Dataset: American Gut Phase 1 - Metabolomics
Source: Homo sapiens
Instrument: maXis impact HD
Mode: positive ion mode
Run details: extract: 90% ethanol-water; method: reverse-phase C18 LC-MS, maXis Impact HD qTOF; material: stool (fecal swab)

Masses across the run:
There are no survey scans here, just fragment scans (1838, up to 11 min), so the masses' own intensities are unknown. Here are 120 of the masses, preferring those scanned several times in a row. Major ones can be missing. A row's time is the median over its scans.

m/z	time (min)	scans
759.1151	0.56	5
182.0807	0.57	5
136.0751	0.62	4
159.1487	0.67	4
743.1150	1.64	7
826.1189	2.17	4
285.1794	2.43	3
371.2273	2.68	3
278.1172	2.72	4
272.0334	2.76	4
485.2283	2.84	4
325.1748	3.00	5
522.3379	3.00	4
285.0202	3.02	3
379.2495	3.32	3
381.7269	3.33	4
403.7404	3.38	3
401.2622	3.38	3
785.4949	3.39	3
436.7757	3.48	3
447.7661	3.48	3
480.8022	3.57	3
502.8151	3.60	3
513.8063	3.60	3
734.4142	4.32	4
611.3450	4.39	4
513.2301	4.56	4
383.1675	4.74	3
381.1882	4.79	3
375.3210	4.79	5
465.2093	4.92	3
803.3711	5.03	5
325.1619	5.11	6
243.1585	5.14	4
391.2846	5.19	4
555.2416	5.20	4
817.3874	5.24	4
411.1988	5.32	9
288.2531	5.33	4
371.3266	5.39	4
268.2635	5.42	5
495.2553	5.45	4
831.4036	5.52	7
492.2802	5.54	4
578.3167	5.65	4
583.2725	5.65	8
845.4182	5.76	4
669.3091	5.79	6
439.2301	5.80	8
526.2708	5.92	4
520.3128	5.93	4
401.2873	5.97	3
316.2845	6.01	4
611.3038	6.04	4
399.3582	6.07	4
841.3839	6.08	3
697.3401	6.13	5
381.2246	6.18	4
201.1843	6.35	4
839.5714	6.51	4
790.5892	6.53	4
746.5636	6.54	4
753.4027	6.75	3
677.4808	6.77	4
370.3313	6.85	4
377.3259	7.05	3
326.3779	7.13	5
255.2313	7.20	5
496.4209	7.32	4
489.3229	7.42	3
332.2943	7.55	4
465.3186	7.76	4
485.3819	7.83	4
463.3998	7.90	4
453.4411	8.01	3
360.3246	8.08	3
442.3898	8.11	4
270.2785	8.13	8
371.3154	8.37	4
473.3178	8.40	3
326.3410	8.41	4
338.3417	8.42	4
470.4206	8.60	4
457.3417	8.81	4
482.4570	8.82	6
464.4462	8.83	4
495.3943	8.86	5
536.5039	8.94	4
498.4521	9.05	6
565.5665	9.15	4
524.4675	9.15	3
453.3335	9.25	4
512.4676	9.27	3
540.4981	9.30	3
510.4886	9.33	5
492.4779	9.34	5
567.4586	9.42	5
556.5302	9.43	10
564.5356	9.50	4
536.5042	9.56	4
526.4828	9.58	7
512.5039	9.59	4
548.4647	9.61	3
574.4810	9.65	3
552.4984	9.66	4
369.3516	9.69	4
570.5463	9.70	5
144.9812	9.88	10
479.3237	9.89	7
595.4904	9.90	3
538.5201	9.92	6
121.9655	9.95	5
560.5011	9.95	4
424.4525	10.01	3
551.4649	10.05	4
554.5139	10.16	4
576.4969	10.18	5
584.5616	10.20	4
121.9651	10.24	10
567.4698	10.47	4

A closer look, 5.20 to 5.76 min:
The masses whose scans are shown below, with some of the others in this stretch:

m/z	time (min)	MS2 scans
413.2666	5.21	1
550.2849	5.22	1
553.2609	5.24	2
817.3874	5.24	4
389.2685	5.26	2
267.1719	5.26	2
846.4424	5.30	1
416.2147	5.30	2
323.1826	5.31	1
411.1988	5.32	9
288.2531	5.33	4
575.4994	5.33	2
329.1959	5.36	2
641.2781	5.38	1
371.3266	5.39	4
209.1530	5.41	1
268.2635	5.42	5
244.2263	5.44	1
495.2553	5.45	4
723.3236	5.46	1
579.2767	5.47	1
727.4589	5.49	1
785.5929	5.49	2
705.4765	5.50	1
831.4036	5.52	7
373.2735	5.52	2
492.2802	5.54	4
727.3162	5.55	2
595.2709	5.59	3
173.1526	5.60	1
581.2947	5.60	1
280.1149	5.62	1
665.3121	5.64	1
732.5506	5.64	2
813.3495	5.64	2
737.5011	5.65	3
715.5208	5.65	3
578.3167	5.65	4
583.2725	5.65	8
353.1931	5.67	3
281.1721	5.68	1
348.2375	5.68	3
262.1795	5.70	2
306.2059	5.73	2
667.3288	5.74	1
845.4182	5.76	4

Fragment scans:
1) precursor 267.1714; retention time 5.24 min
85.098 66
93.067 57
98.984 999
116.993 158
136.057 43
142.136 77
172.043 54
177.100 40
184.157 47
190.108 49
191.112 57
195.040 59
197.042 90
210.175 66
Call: Ion C12H28O4P+, likely [M+H]+ of C12H27O4P; structure open.
Ranked candidates for C12H27O4P [M+H]+:
Tributyl phosphate, CCCCOP(=O)(OCCCC)OCCCC: 0.19
something else: 0.81
Assigned peaks:
98.984: H4O4P+ loss of C12H24

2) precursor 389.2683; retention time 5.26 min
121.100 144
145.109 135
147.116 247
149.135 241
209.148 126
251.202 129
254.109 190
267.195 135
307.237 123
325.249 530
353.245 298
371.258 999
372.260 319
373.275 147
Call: Best ion formula, uncertain: C24H37O4+.

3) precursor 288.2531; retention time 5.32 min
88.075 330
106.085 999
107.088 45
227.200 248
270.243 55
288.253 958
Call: Ion formula C16H34NO3+; adduct and structure open.
Assigned peaks:
88.075: C4H10NO+
106.085: C4H12NO2+ loss of C12H22O
227.200: C14H27O2+ loss of C2H7NO
288.253: C16H34NO3+ (precursor)

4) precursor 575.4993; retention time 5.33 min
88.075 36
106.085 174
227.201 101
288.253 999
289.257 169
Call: Ion formula C32H67N2O6+; adduct and structure open.
Assigned peaks:
106.085: C4H12NO2+
288.253: C16H34NO3+

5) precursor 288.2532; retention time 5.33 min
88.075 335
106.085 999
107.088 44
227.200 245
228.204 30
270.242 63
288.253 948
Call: Ion formula C16H34NO3+; adduct and structure open. Class: Fatty Acyls.
Assigned peaks:
88.075: C4H10NO+
106.085: C4H12NO2+ loss of C12H22O
227.200: C14H27O2+ loss of C2H7NO
270.242: C16H32NO2+ loss of H2O
288.253: C16H34NO3+ (precursor)

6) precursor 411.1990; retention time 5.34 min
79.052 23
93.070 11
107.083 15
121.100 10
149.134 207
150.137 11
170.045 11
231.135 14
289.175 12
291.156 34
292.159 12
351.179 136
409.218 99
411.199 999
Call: Ion C19H32NaO8+, likely [M+Na]+ of C19H32O8; structure open.

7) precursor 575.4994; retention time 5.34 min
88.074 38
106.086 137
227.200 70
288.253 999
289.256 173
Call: Ion formula C32H67N2O6+; adduct and structure open.
Assigned peaks:
106.086: C4H12NO2+
227.200: C14H27O2+
288.253: C16H34NO3+

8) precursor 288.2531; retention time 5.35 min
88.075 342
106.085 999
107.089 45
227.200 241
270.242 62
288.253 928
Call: Ion formula C16H34NO3+; adduct and structure open.
Assigned peaks:
88.075: C4H10NO+
106.085: C4H12NO2+ loss of C12H22O
227.200: C14H27O2+ loss of C2H7NO
270.242: C16H32NO2+ loss of H2O
288.253: C16H34NO3+ (precursor)

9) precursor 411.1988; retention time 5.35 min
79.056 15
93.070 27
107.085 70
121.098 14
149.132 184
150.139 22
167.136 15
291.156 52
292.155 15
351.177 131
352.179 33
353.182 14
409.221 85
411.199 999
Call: Ion C19H32NaO8+, likely [M+Na]+ of C19H32O8; structure open. Class: Carboxylic acids and derivatives.
Assigned peaks:
93.070: C7H9+
107.085: C8H11+
149.132: C11H17+
351.177: C17H28NaO6+ loss of C2H4O2
411.199: C19H32NaO8+ (precursor)

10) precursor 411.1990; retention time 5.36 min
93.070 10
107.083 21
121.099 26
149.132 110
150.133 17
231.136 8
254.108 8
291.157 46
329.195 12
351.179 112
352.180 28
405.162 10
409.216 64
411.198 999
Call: Ion C19H32NaO8+, likely [M+Na]+ of C19H32O8; structure open.
Assigned peaks:
149.132: C11H17+
231.136: C13H20NaO2+ loss of C6H12O6
291.157: C17H23O4+
329.195: C17H29O6+ loss of C2H3NaO2
351.179: C19H27O6+
411.198: C19H32NaO8+ (precursor)

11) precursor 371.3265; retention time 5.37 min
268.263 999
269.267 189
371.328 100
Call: Best ion formula, uncertain: C21H43N2O3+.
Assigned peaks:
268.263: C17H34NO+ loss of C4H9NO2
371.328: C21H43N2O3+ (precursor)

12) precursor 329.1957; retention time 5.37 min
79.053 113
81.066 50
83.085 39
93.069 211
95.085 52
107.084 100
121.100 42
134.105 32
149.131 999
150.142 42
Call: Ion C17H29O6+, likely [M+H]+ of C17H28O6; structure open.
Assigned peaks:
79.053: C6H7+
93.069: C7H9+
95.085: C7H11+
107.084: C8H11+
121.100: C9H13+
149.131: C11H17+ loss of C6H12O6

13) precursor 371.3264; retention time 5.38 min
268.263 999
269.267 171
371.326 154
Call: Best ion formula, uncertain: C21H43N2O3+.
Assigned peaks:
268.263: C17H34NO+ loss of C4H9NO2
371.326: C21H43N2O3+ (precursor)

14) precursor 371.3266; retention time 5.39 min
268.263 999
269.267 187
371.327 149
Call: Ion formula C21H43N2O3+; adduct and structure open.
Assigned peaks:
268.263: C17H34NO+ loss of C4H9NO2
371.327: C21H43N2O3+ (precursor)

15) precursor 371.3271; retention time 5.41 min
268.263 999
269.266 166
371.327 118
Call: Best ion formula, uncertain: C21H43N2O3+.
Assigned peaks:
268.263: C17H34NO+ loss of C4H9NO2
371.327: C21H43N2O3+ (precursor)

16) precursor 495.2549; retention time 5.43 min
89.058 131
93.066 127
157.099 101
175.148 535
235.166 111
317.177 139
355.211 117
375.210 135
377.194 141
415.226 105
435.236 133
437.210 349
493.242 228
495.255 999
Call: Best ion formula, uncertain: C26H39O9+. This scan alone may not settle the call.

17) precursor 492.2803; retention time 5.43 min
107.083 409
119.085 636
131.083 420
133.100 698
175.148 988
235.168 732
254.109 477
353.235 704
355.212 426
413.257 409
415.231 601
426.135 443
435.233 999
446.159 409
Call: Ion formula C23H42NO10+; adduct and structure open. This scan alone may not settle the call.

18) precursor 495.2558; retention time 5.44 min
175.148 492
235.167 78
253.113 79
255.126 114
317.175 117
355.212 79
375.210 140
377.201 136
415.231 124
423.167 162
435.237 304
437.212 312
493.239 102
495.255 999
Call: Best ion formula, uncertain: C24H40NaO9+. This scan alone may not settle the call.

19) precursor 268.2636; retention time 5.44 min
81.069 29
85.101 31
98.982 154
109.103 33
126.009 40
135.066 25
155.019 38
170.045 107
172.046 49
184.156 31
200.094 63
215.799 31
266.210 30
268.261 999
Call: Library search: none. Formula: undetermined. Small ions: 85.101 C6H13+, 81.069 C6H9+.

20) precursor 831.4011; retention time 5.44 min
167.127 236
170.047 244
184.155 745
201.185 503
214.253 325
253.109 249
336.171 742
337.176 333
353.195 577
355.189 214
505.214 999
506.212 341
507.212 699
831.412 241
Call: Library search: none. Formula: undetermined. Small ions: 167.127 C8H15N4+.

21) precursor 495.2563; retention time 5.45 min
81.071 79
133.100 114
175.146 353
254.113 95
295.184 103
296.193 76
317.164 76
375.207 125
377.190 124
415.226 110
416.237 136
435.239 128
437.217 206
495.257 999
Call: Best ion formula, uncertain: C26H39O9+. This scan alone may not settle the call.

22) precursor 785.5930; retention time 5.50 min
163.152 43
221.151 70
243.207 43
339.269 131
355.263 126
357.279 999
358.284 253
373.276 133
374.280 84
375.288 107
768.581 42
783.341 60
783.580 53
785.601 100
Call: Ion formula C48H81O8+; adduct and structure open. Class: Steroids and steroid derivatives.
Assigned peaks:
221.151: C14H21O2+
355.263: C24H35O2+
357.279: C24H37O2+
375.288: C24H39O3+

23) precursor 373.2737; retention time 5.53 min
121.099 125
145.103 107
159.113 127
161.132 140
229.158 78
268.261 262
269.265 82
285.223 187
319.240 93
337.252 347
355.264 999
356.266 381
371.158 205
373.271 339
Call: Ion formula C24H37O3+; adduct and structure open. Possibly formed in the source.

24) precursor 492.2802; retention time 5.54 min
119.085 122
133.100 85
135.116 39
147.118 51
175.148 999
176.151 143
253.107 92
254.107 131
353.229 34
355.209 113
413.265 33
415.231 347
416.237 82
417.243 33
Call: Ion C23H42NO10+, likely [M+NH4]+ of C23H38O10; structure open.
Ranked candidates for C23H38O10 [M+NH4]+:
(4,6,7,9-tetraacetyloxy-5-propyldecan-2-yl) acetate, CCCC(C(CC(C)OC(C)=O)OC(C)=O)C(OC(C)=O)C(CC(C)OC(C)=O)OC(C)=O: 0.09
CCCC(CC(CC(CC(CC(C)OC(C)=O)OC(C)=O)OC(C)=O)OC(C)=O)OC(C)=O (in silico): 0.05
something else: 0.86
Assigned peaks:
119.085: C9H11+
133.100: C10H13+
175.148: C13H19+
254.107: C20H14+•
355.209: C19H31O6+ loss of C4H11NO4
415.231: C21H35O8+ loss of C2H7NO2

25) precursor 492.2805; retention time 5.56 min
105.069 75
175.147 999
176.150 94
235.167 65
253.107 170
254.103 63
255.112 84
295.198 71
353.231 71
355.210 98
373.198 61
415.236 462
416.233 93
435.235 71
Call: Ion C23H42NO10+, likely [M+NH4]+ of C23H38O10; structure open. This scan alone may not settle the call.
Assigned peaks:
105.069: C8H9+
175.147: C13H19+
235.167: C15H23O2+
253.107: C16H15NO2+•
353.231: C20H33O5+ loss of C3H9NO5
355.210: C19H31O6+ loss of C4H11NO4
373.198: C22H29O5+

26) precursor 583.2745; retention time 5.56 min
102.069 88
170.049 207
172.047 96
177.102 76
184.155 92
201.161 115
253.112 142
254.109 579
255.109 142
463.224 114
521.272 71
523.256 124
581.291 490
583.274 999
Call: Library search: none. Formula: undetermined.

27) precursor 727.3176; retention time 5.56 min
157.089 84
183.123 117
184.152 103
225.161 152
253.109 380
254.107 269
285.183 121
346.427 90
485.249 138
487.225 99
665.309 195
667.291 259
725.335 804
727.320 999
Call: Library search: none. Formula: undetermined. Mass differences fit C2H4O2 to 667.291.

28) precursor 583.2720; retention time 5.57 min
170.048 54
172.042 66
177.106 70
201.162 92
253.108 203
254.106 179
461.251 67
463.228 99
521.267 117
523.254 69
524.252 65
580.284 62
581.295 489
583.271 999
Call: Best ion formula, uncertain: C27H44NaO12+. This scan alone may not settle the call.

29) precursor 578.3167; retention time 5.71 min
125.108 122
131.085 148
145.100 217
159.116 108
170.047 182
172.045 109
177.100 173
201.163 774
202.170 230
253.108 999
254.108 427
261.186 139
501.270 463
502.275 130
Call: Best ion formula, uncertain: C27H48NO12+. This scan alone may not settle the call.
Assigned peaks:
131.085: C10H11+
145.100: C11H13+
159.116: C12H15+
172.045: C3H10NO7+
201.163: C15H21+
202.170: C15H22+•
253.108: C16H15NO2+•
254.108: C20H14+•

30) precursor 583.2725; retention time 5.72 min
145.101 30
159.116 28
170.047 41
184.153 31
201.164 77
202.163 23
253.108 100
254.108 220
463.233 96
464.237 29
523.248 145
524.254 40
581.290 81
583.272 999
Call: Best ion formula, uncertain: C27H44NaO12+. This scan alone may not settle the call.

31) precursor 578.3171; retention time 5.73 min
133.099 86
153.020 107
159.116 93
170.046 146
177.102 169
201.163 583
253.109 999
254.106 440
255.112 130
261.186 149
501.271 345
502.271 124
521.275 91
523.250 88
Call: Best ion formula, uncertain: C27H48NO12+. This scan alone may not settle the call.
Assigned peaks:
159.116: C12H15+
201.163: C15H21+
253.109: C16H15NO2+•

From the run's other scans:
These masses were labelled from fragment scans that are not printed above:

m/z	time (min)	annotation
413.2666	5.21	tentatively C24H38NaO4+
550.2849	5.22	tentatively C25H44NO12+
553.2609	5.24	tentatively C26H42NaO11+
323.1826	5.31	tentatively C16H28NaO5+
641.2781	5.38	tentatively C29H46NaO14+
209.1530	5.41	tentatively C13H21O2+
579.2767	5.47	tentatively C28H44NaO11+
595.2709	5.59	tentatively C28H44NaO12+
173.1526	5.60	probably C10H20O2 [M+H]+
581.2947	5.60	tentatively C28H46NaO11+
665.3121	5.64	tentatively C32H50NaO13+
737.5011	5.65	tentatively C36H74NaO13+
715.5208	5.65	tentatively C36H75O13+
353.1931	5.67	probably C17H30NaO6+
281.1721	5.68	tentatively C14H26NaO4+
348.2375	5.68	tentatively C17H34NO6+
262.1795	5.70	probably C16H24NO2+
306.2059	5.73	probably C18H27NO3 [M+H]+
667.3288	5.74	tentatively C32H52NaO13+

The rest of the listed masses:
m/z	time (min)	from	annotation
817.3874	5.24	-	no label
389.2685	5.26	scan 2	tentatively C24H37O4+
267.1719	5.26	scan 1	probably C12H27O4P [M+H]+
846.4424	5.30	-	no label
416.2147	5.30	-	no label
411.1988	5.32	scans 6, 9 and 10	probably C19H32O8 [M+Na]+
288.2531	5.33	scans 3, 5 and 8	C16H34NO3+
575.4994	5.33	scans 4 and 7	C32H67N2O6+
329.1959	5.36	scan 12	probably C17H28O6 [M+H]+
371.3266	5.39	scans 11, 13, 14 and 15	tentatively C21H43N2O3+
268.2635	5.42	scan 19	no label
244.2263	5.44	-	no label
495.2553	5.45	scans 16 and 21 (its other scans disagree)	tentatively C26H39O9+
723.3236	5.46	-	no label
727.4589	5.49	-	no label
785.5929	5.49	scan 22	C48H81O8+
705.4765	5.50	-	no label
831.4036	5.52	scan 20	no label
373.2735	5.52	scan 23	probably C24H37O3+
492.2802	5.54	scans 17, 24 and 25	probably C23H38O10 [M+NH4]+
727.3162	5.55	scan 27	no label
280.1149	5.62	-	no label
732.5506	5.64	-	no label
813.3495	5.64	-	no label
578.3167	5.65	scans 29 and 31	tentatively C27H48NO12+
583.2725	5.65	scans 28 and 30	tentatively C27H44NaO12+
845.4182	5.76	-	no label